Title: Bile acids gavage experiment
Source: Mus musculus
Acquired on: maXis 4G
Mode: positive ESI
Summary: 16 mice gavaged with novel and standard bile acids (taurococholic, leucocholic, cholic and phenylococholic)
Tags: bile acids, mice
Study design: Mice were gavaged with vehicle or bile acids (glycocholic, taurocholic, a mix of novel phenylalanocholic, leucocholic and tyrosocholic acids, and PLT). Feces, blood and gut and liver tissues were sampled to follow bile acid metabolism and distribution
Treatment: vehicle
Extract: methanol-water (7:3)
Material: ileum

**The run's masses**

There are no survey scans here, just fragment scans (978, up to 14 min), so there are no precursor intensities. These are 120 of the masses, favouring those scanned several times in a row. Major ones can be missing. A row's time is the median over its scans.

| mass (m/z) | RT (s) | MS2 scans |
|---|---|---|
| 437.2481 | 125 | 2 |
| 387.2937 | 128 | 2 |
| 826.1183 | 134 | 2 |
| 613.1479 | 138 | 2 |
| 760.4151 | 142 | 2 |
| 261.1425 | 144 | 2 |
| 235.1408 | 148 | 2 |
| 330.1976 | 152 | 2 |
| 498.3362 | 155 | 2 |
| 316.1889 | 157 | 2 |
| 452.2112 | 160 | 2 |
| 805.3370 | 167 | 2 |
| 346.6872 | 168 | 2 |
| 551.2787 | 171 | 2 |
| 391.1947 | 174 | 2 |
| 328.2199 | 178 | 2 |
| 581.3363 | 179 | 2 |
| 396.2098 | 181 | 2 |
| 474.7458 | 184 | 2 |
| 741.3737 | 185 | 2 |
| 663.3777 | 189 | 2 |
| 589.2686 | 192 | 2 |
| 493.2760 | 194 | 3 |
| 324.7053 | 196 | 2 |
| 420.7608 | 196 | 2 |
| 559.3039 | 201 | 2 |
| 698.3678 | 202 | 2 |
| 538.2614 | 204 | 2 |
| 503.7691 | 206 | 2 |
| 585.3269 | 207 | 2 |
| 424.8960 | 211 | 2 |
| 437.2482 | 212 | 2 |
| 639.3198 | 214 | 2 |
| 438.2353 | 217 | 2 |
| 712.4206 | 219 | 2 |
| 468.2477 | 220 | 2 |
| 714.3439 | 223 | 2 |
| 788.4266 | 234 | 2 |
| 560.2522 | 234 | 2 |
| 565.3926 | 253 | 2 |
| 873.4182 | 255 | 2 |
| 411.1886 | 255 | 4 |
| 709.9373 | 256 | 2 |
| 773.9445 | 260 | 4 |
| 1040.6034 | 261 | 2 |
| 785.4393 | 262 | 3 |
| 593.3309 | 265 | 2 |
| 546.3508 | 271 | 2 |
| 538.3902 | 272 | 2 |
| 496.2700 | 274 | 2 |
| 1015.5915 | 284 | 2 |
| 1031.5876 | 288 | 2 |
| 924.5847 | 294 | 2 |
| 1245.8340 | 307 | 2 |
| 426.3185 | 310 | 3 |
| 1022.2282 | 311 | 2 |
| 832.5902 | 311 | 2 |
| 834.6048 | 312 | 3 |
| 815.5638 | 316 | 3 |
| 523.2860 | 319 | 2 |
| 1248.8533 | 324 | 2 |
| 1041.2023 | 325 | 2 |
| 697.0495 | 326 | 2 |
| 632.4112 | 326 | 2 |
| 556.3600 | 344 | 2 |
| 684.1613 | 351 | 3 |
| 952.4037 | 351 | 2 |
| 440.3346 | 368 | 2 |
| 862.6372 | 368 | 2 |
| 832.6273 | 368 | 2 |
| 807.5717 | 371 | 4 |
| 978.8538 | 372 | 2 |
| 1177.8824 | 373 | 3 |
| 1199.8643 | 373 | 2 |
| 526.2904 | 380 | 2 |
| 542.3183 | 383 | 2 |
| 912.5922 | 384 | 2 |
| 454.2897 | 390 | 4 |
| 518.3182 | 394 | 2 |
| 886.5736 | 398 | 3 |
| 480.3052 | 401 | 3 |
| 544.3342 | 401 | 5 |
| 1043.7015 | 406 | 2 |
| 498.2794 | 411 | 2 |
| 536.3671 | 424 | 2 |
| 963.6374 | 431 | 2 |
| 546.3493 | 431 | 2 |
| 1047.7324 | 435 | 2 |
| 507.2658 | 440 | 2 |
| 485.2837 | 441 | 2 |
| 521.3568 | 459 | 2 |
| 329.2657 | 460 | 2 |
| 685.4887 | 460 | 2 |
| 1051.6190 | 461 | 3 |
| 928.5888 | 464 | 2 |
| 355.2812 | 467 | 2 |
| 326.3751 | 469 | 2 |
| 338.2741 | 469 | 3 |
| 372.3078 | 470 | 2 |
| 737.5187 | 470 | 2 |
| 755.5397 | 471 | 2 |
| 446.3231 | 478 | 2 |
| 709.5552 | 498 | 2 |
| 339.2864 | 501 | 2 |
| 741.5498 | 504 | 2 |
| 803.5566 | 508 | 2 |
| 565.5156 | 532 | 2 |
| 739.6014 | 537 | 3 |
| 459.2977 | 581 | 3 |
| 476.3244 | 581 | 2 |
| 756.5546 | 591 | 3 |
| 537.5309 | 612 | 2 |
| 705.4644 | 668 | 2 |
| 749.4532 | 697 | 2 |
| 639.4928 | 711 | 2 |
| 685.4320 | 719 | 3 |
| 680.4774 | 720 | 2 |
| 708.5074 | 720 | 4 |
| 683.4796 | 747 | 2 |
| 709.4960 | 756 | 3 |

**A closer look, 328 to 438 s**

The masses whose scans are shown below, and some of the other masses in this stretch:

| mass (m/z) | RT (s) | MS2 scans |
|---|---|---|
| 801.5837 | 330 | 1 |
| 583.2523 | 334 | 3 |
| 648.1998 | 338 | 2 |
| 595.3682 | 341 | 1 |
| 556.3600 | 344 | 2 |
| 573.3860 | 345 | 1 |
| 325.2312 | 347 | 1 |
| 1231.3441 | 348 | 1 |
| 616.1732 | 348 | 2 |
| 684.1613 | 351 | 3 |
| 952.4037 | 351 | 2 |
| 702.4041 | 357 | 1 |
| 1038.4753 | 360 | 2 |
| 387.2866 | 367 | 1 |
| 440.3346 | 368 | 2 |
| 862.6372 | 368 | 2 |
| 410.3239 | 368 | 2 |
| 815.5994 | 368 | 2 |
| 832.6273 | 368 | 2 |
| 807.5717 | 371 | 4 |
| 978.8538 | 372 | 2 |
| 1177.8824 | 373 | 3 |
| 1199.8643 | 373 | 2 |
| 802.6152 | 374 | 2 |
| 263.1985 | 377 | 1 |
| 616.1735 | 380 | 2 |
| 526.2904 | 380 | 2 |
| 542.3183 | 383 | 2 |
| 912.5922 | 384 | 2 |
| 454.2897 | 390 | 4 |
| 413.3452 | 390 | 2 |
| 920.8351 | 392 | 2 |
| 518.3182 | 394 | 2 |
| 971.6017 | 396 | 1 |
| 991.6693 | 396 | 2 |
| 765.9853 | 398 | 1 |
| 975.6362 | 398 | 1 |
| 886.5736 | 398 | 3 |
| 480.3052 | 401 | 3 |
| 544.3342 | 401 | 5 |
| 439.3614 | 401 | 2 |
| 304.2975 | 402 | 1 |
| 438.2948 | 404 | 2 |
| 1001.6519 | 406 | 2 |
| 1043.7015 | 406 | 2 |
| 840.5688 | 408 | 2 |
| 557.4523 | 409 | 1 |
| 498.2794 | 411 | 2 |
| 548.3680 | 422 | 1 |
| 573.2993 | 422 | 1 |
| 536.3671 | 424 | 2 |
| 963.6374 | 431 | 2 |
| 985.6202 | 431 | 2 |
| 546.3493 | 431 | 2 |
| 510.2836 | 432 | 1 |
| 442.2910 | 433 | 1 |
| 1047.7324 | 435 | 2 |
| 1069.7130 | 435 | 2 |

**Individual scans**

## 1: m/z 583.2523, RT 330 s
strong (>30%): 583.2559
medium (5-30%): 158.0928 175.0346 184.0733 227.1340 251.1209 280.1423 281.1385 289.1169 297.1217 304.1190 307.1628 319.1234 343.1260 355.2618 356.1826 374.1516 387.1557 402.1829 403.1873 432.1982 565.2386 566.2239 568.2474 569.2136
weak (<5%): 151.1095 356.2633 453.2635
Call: Tentative formulas, best first: C31H40N2O7P+ 0.32; C32H40ClN2O6+ 0.12.

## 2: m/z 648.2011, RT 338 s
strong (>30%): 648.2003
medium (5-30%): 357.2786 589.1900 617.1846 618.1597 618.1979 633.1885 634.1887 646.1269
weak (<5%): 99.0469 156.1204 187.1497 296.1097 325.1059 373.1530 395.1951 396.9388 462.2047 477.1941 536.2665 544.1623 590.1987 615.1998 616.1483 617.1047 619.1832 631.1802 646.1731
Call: Mass differences fit NH3 to 631.1802, CH2O to 618.1979.

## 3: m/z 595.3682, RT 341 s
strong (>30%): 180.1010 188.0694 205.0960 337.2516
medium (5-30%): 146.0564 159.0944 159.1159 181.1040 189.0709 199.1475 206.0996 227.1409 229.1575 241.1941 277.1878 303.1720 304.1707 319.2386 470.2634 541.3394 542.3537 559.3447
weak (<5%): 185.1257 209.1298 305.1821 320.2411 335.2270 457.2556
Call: [M+H]+ of C35H50N2O6; best candidate, uncertain: Trp-CA, CC(CCC(=O)NC(Cc1c[nH]c2ccccc12)C(=O)O)C1CCC2C3C(O)CC4CC(O)CCC4(C)C3CC(O)C12C. (p = 0.56). Likely class: Steroids and steroid derivatives.
Candidates for C35H50N2O6 [M+H]+, with the chance of each:
- Trp-CA, CC(CCC(=O)NC(Cc1c[nH]c2ccccc12)C(=O)O)C1CCC2C3C(O)CC4CC(O)CCC4(C)C3CC(O)C12C 0.56
- other 0.44
Fragment ions:
- 159.1159 = C12H15+
- 180.1010 = C10H14NO2+
- 188.0694 = C11H10NO2+
- 199.1475 = C15H19+
- 205.0960 = C11H13N2O2+
- 229.1575 = C16H21O+
- 241.1941 = C18H25+
- 303.1720 = C17H23N2O3+
- 304.1707 = C21H22NO+
- 319.2386 = C19H31N2O2+
- 337.2516 = C24H33O+

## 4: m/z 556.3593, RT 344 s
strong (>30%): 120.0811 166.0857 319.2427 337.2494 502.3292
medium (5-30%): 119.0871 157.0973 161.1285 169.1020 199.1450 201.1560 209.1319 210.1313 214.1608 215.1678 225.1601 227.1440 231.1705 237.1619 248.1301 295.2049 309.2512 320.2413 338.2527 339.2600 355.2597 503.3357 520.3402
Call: [M+H]+ of C33H49NO6, probably Phe-CA, CC(CCC(=O)NC(Cc1ccccc1)C(=O)O)C1CCC2C3C(O)CC4CC(O)CCC4(C)C3CC(O)C12C. (p = 0.77). Likely class: Steroids and steroid derivatives.
Candidates for C33H49NO6 [M+H]+, with the chance of each:
- Phe-CA, CC(CCC(=O)NC(Cc1ccccc1)C(=O)O)C1CCC2C3C(O)CC4CC(O)CCC4(C)C3CC(O)C12C 0.77
- other 0.23
Fragment ions:
- 120.0811 = C8H10N+ phenylalanine immonium
- 166.0857 = C9H12NO2+ (piece *NC(Cc1ccccc1)C(=O)O)
- 169.1020 = C13H13+
- 209.1319 = C16H17+
- 227.1440 = C16H19O+
- 295.2049 = C21H27O+
- 319.2427 = C24H31+
- 320.2413 = C16H34NO5+
- 503.3357 = C30H47O6+
- 520.3402 = C33H46NO4+

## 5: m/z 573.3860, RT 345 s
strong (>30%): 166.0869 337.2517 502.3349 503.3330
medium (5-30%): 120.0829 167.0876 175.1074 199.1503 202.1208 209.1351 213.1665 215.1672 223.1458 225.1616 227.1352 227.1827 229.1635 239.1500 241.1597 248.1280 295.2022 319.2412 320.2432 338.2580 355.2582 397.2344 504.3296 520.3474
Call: Elutes with scan 4, and the two masses fit one molecule, C33H49NO6, as [M+H]+ there and [M+NH4]+ here. [M+NH4]+ of C33H49NO6; best candidate, uncertain: Phe-CA, CC(CCC(=O)NC(Cc1ccccc1)C(=O)O)C1CCC2C3C(O)CC4CC(O)CCC4(C)C3CC(O)C12C. (p = 0.55). Likely class: Steroids and steroid derivatives.
Candidates for C33H49NO6 [M+NH4]+, with the chance of each:
- Phe-CA, CC(CCC(=O)NC(Cc1ccccc1)C(=O)O)C1CCC2C3C(O)CC4CC(O)CCC4(C)C3CC(O)C12C 0.55
- other 0.45
Fragment ions:
- 166.0869 = C9H12NO2+
- 175.1074 = C7H15N2O3+
- 239.1500 = C10H23O6+
- 241.1597 = C17H21O+
- 248.1280 = C14H18NO3+
- 295.2022 = C16H27N2O3+
- 319.2412 = C24H31+
- 337.2517 = C24H33O+
- 355.2582 = C19H35N2O4+
- 397.2344 = C20H33N2O6+
- 504.3296 = C29H46NO6+

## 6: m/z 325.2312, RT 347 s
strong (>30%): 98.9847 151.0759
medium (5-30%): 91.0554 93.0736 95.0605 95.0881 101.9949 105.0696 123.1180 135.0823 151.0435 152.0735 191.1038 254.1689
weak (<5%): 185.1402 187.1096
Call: Small ions: 105.0696 C8H9+, 95.0605 C5H7N2+.

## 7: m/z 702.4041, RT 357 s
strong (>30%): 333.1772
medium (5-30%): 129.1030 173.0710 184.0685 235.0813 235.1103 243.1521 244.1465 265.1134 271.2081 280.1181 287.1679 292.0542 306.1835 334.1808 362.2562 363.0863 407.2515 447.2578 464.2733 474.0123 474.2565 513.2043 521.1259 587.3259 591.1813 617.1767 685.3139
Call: Small ions: 129.1030 C6H13N2O+.

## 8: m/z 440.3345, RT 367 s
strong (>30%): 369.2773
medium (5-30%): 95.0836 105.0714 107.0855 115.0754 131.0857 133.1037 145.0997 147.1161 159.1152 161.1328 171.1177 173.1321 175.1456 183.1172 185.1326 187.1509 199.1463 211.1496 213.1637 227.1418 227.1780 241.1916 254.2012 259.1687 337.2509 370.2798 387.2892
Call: Likely Cholic Acid, Methyl Ester, COC(=O)CCC(C)C1CCC2C3C(O)CC4CC(O)CCC4(C)C3CC(O)C12C or a close isomer (C25H42O5, [M+NH4]+). (p = 0.86). Likely class: Steroids and steroid derivatives.
Candidates for C25H42O5 [M+NH4]+, with the chance of each:
- Cholic Acid, Methyl Ester, COC(=O)CCC(C)C1CCC2C3C(O)CC4CC(O)CCC4(C)C3CC(O)C12C 0.09
- COC(=O)CCC(C)C1CC(O)C2C3C(O)CC4CC(O)CCC4(C)C3CCC12C 0.06
- other 0.85
Fragment ions:
- 107.0855 = C8H11+
- 115.0754 = C6H11O2+
- 131.0857 = C10H11+
- 147.1161 = C11H15+
- 161.1328 = C12H17+
- 171.1177 = C13H15+
- 173.1321 = C13H17+
- 183.1172 = C14H15+
- 185.1326 = C14H17+
- 213.1637 = C16H21+
- 227.1418 = C16H19O+
- 227.1780 = C17H23+
- 337.2509 = C24H33O+
- 369.2773 = C25H37O2+
- 387.2892 = C25H39O3+

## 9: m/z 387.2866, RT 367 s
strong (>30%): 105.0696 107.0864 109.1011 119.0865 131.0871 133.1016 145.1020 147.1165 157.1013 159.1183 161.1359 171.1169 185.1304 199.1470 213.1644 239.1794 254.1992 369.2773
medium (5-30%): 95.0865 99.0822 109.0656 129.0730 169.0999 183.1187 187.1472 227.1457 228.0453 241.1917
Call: Appears at about the same time as scan 8, and together they fit one molecule, C25H42O5, as [M+NH4]+ there and [M+H-2H2O]+ here. So this ion is probably C25H39O3+.
Fragment ions:
- 95.0865 = C7H11+
- 105.0696 = C8H9+
- 107.0864 = C8H11+
- 109.0656 = C7H9O+
- 109.1011 = C8H13+
- 119.0865 = C9H11+
- 133.1016 = C10H13+
- 145.1020 = C11H13+
- 147.1165 = C11H15+
- 157.1013 = C12H13+
- 171.1169 = C13H15+
- 187.1472 = C14H19+
- 199.1470 = C15H19+
- 213.1644 = C16H21+
- 239.1794 = C18H23+
- 369.2773 = C25H37O2+

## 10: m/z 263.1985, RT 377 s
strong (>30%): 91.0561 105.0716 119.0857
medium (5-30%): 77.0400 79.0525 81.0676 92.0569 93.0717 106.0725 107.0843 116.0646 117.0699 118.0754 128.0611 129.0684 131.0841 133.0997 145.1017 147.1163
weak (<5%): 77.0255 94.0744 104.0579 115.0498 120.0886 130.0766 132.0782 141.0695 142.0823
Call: The ion is C17H27O2+. Some main peaks are unassigned, so the spectrum may be mixed.

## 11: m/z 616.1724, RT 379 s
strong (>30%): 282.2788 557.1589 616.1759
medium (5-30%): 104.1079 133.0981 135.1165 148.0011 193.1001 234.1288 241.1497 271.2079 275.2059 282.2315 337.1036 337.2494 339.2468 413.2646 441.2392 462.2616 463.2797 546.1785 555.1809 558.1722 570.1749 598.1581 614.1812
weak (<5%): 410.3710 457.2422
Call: Small ions: 135.1165 C10H15+, 104.1079 C5H14NO+.

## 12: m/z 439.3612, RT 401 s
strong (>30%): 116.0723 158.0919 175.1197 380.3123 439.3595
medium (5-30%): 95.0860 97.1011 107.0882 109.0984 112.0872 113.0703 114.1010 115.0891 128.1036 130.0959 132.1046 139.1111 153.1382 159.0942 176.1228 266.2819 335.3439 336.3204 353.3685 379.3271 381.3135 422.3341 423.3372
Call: Tentative formulas, best first: C24H47N4O3+ 0.93. The first would be C24H46N4O3 as [M+H]+. Under C24H47N4O3+: fragment formulas: 335.3439 C22H43N2+, 175.1197 C6H15N4O2+, 158.0919 C6H12N3O2+, 153.1382 C9H17N2+, 139.1111 C9H15O+, 113.0703 C5H9N2O+, 112.0872 C5H10N3+, 97.1011 C7H13+, 95.0860 C7H11+. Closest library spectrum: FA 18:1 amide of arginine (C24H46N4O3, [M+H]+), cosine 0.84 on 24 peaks; too weak to name it.

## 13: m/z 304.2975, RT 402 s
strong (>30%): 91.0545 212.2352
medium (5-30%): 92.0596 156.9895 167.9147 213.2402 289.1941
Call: The ion is C21H38N+. This scan alone may not settle the call.

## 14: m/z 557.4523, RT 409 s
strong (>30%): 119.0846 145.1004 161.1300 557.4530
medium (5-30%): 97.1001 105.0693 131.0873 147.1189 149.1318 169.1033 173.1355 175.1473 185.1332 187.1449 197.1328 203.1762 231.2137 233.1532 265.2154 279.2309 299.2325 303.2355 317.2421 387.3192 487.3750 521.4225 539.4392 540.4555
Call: Tentative composition C36H61O4+.

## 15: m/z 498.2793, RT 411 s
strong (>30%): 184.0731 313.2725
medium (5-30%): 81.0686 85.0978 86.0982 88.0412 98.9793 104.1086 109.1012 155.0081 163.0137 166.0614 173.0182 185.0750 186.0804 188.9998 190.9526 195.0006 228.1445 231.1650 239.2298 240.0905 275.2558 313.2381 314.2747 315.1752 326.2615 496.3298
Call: Ion C22H45NO9P+, likely [M+H]+ of C22H44NO9P; structure open. (p = 0.80). Likely class: Glycerophospholipids.
Fragment ions:
- 109.1012 = C8H13+
- 184.0731 = C5H15NO4P+
- 313.2381 = C18H33O4+
- 313.2725 = C19H37O3+

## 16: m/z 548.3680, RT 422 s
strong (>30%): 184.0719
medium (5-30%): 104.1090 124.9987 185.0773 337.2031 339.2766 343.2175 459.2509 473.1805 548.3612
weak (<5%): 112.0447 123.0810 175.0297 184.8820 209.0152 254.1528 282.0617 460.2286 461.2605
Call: A weak lead: LPC 20:2, C28H54NO7P, [M+H]+. (p = 0.50)

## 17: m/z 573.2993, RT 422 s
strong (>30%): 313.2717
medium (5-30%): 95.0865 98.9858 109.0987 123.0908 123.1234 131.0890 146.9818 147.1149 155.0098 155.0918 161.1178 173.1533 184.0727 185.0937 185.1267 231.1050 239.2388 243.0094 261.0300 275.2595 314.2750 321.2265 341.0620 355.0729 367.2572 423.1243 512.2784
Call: Small ions: 161.1178 C8H17O3+, 123.0908 C7H11N2+.

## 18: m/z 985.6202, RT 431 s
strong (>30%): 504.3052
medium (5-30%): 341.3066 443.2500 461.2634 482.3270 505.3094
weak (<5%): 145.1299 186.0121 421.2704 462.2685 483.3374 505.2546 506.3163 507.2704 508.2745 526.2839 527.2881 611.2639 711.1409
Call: Tentative composition C46H96N2NaO14P2+. (p = 0.70)

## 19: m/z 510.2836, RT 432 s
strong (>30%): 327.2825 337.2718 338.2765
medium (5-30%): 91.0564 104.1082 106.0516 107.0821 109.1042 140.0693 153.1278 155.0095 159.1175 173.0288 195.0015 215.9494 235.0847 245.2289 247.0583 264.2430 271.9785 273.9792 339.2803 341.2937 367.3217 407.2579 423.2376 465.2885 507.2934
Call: Small ions: 159.1175 C12H15+, 153.1278 C10H17O+.

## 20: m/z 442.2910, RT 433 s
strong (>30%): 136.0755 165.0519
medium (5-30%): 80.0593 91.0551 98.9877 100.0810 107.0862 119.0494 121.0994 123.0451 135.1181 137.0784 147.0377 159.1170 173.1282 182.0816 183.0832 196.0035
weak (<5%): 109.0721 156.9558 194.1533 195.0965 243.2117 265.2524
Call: Small ions: 159.1170 C12H15+, 107.0862 C8H11+, 91.0551 C7H7+. Often a marker: 91.0551 (benzyl or tropylium); isomers are possible.

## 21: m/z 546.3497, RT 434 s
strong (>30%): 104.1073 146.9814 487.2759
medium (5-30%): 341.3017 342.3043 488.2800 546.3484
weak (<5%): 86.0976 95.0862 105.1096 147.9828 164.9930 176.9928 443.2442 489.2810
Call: LPC 18:0, C26H54NO7P, [M+Na]+ (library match). The spectrum gives chain length, not branching or attachment site. Class: lysophosphatidylcholine.
Fragment ions:
- 104.1073 = C5H14NO+
- 146.9814 = C2H5NaO4P+
- 546.3484 = C26H54NNaO7P+ precursor

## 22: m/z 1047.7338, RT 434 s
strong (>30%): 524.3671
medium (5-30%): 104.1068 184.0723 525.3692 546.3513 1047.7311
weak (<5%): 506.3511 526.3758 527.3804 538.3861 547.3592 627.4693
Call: Comes out with scan 21, and together they fit one molecule, C26H54NO7P, as [M+Na]+ there and [2M+H]+ here. That would make the ion C52H109N2O14P2+.

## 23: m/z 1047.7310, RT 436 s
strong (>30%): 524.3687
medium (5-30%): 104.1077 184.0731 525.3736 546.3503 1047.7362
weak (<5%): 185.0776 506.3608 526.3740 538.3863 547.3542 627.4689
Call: Appears at about the same time as scan 21, and together they fit one molecule, C26H54NO7P, as [M+Na]+ there and [2M+H]+ here. The ion is then C52H109N2O14P2+.

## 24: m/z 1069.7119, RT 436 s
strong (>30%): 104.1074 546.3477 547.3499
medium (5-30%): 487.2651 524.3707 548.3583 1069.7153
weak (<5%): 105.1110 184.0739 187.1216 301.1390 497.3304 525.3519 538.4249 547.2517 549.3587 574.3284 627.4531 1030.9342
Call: Elutes with scan 21, and together they fit one molecule, C26H54NO7P, as [M+Na]+ there and [2M+Na]+ here. So this ion is probably C52H108N2NaO14P2+.

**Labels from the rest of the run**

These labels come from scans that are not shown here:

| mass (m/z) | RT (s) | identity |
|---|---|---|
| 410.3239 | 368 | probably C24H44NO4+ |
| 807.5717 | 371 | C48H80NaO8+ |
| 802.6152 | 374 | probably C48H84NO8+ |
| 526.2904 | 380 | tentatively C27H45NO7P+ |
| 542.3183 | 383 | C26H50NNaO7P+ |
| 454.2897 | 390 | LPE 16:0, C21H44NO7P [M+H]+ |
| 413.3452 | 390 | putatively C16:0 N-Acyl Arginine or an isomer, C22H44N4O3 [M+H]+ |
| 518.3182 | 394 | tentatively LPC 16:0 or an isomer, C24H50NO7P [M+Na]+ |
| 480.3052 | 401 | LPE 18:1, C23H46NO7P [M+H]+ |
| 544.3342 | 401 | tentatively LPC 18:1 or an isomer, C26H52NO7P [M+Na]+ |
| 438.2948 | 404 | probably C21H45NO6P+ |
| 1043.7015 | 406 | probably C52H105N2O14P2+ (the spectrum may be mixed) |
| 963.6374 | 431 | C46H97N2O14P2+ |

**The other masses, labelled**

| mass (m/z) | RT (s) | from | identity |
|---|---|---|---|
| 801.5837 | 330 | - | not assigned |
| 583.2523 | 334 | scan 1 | not assigned |
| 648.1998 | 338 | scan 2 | not assigned |
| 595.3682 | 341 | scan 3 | tentatively Trp-CA, C35H50N2O6 [M+H]+ |
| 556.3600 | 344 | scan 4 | likely Phe-CA, C33H49NO6 [M+H]+ |
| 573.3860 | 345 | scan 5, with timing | probably [M+NH4]+ of the molecule that gives 556.3600 (likely Phe-CA) |
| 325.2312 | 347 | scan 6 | not assigned |
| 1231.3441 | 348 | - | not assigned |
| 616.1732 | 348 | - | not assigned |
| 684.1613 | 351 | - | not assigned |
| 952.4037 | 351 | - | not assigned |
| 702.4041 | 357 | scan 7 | not assigned |
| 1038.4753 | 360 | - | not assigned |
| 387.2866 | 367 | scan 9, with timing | probably [M+H-2H2O]+ of the molecule that gives 440.3346 (likely Cholic Acid, Methyl Ester or an isomer) |
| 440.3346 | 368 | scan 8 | likely Cholic Acid, Methyl Ester or an isomer, C25H42O5 [M+NH4]+ |
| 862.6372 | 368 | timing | probably [2M+NH4]+ of the molecule that gives 440.3346 (likely Cholic Acid, Methyl Ester or an isomer) |
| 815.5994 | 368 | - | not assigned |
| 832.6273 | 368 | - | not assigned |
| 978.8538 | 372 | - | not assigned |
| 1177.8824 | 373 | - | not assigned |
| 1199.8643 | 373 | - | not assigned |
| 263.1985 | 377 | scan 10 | probably C17H27O2+ (the spectrum may be mixed) |
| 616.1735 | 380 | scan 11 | not assigned |
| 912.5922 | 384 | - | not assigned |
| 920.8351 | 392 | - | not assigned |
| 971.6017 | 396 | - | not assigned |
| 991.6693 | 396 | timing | probably [2M+H]+ of the molecule that gives 518.3182 (tentatively LPC 16:0 or an isomer) |
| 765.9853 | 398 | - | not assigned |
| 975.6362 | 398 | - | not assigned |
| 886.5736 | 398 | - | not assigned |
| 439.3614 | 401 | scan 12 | not assigned |
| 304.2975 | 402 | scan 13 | probably C21H38N+ |
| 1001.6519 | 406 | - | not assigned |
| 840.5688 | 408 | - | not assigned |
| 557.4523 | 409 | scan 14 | tentatively C36H61O4+ |
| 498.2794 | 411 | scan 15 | probably C22H44NO9P [M+H]+ |
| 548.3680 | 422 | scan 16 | tentatively LPC 20:2, C28H54NO7P [M+H]+ |
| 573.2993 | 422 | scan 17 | not assigned |
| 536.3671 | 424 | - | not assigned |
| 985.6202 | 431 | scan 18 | tentatively C46H96N2NaO14P2+ |
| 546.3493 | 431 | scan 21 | putatively LPC 18:0, C26H54NO7P [M+Na]+ |
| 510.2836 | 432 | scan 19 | not assigned |
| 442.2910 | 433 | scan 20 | not assigned |
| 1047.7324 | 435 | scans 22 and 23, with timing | probably [2M+H]+ of the molecule that gives 546.3493 (putatively LPC 18:0) |
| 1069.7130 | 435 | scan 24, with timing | probably [2M+Na]+ of the molecule that gives 546.3493 (putatively LPC 18:0) |

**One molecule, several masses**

- At 344 s, 2 masses probably come from one molecule, likely Phe-CA (C33H49NO6): 556.3600 [M+H]+ and 573.3860 [M+NH4]+.
- At 368 s, 3 masses probably come from one molecule, likely Cholic Acid, Methyl Ester or an isomer (C25H42O5): 440.3346 [M+NH4]+, 387.2866 [M+H-2H2O]+ and 862.6372 [2M+NH4]+.
- At 394 s, 2 masses probably come from one molecule, tentatively LPC 16:0 or an isomer (C24H50NO7P): 518.3182 [M+Na]+ and 991.6693 [2M+H]+.
- At 431 s, 3 masses probably come from one molecule, putatively LPC 18:0 (C26H54NO7P): 546.3493 [M+Na]+, 1047.7324 [2M+H]+ and 1069.7130 [2M+Na]+.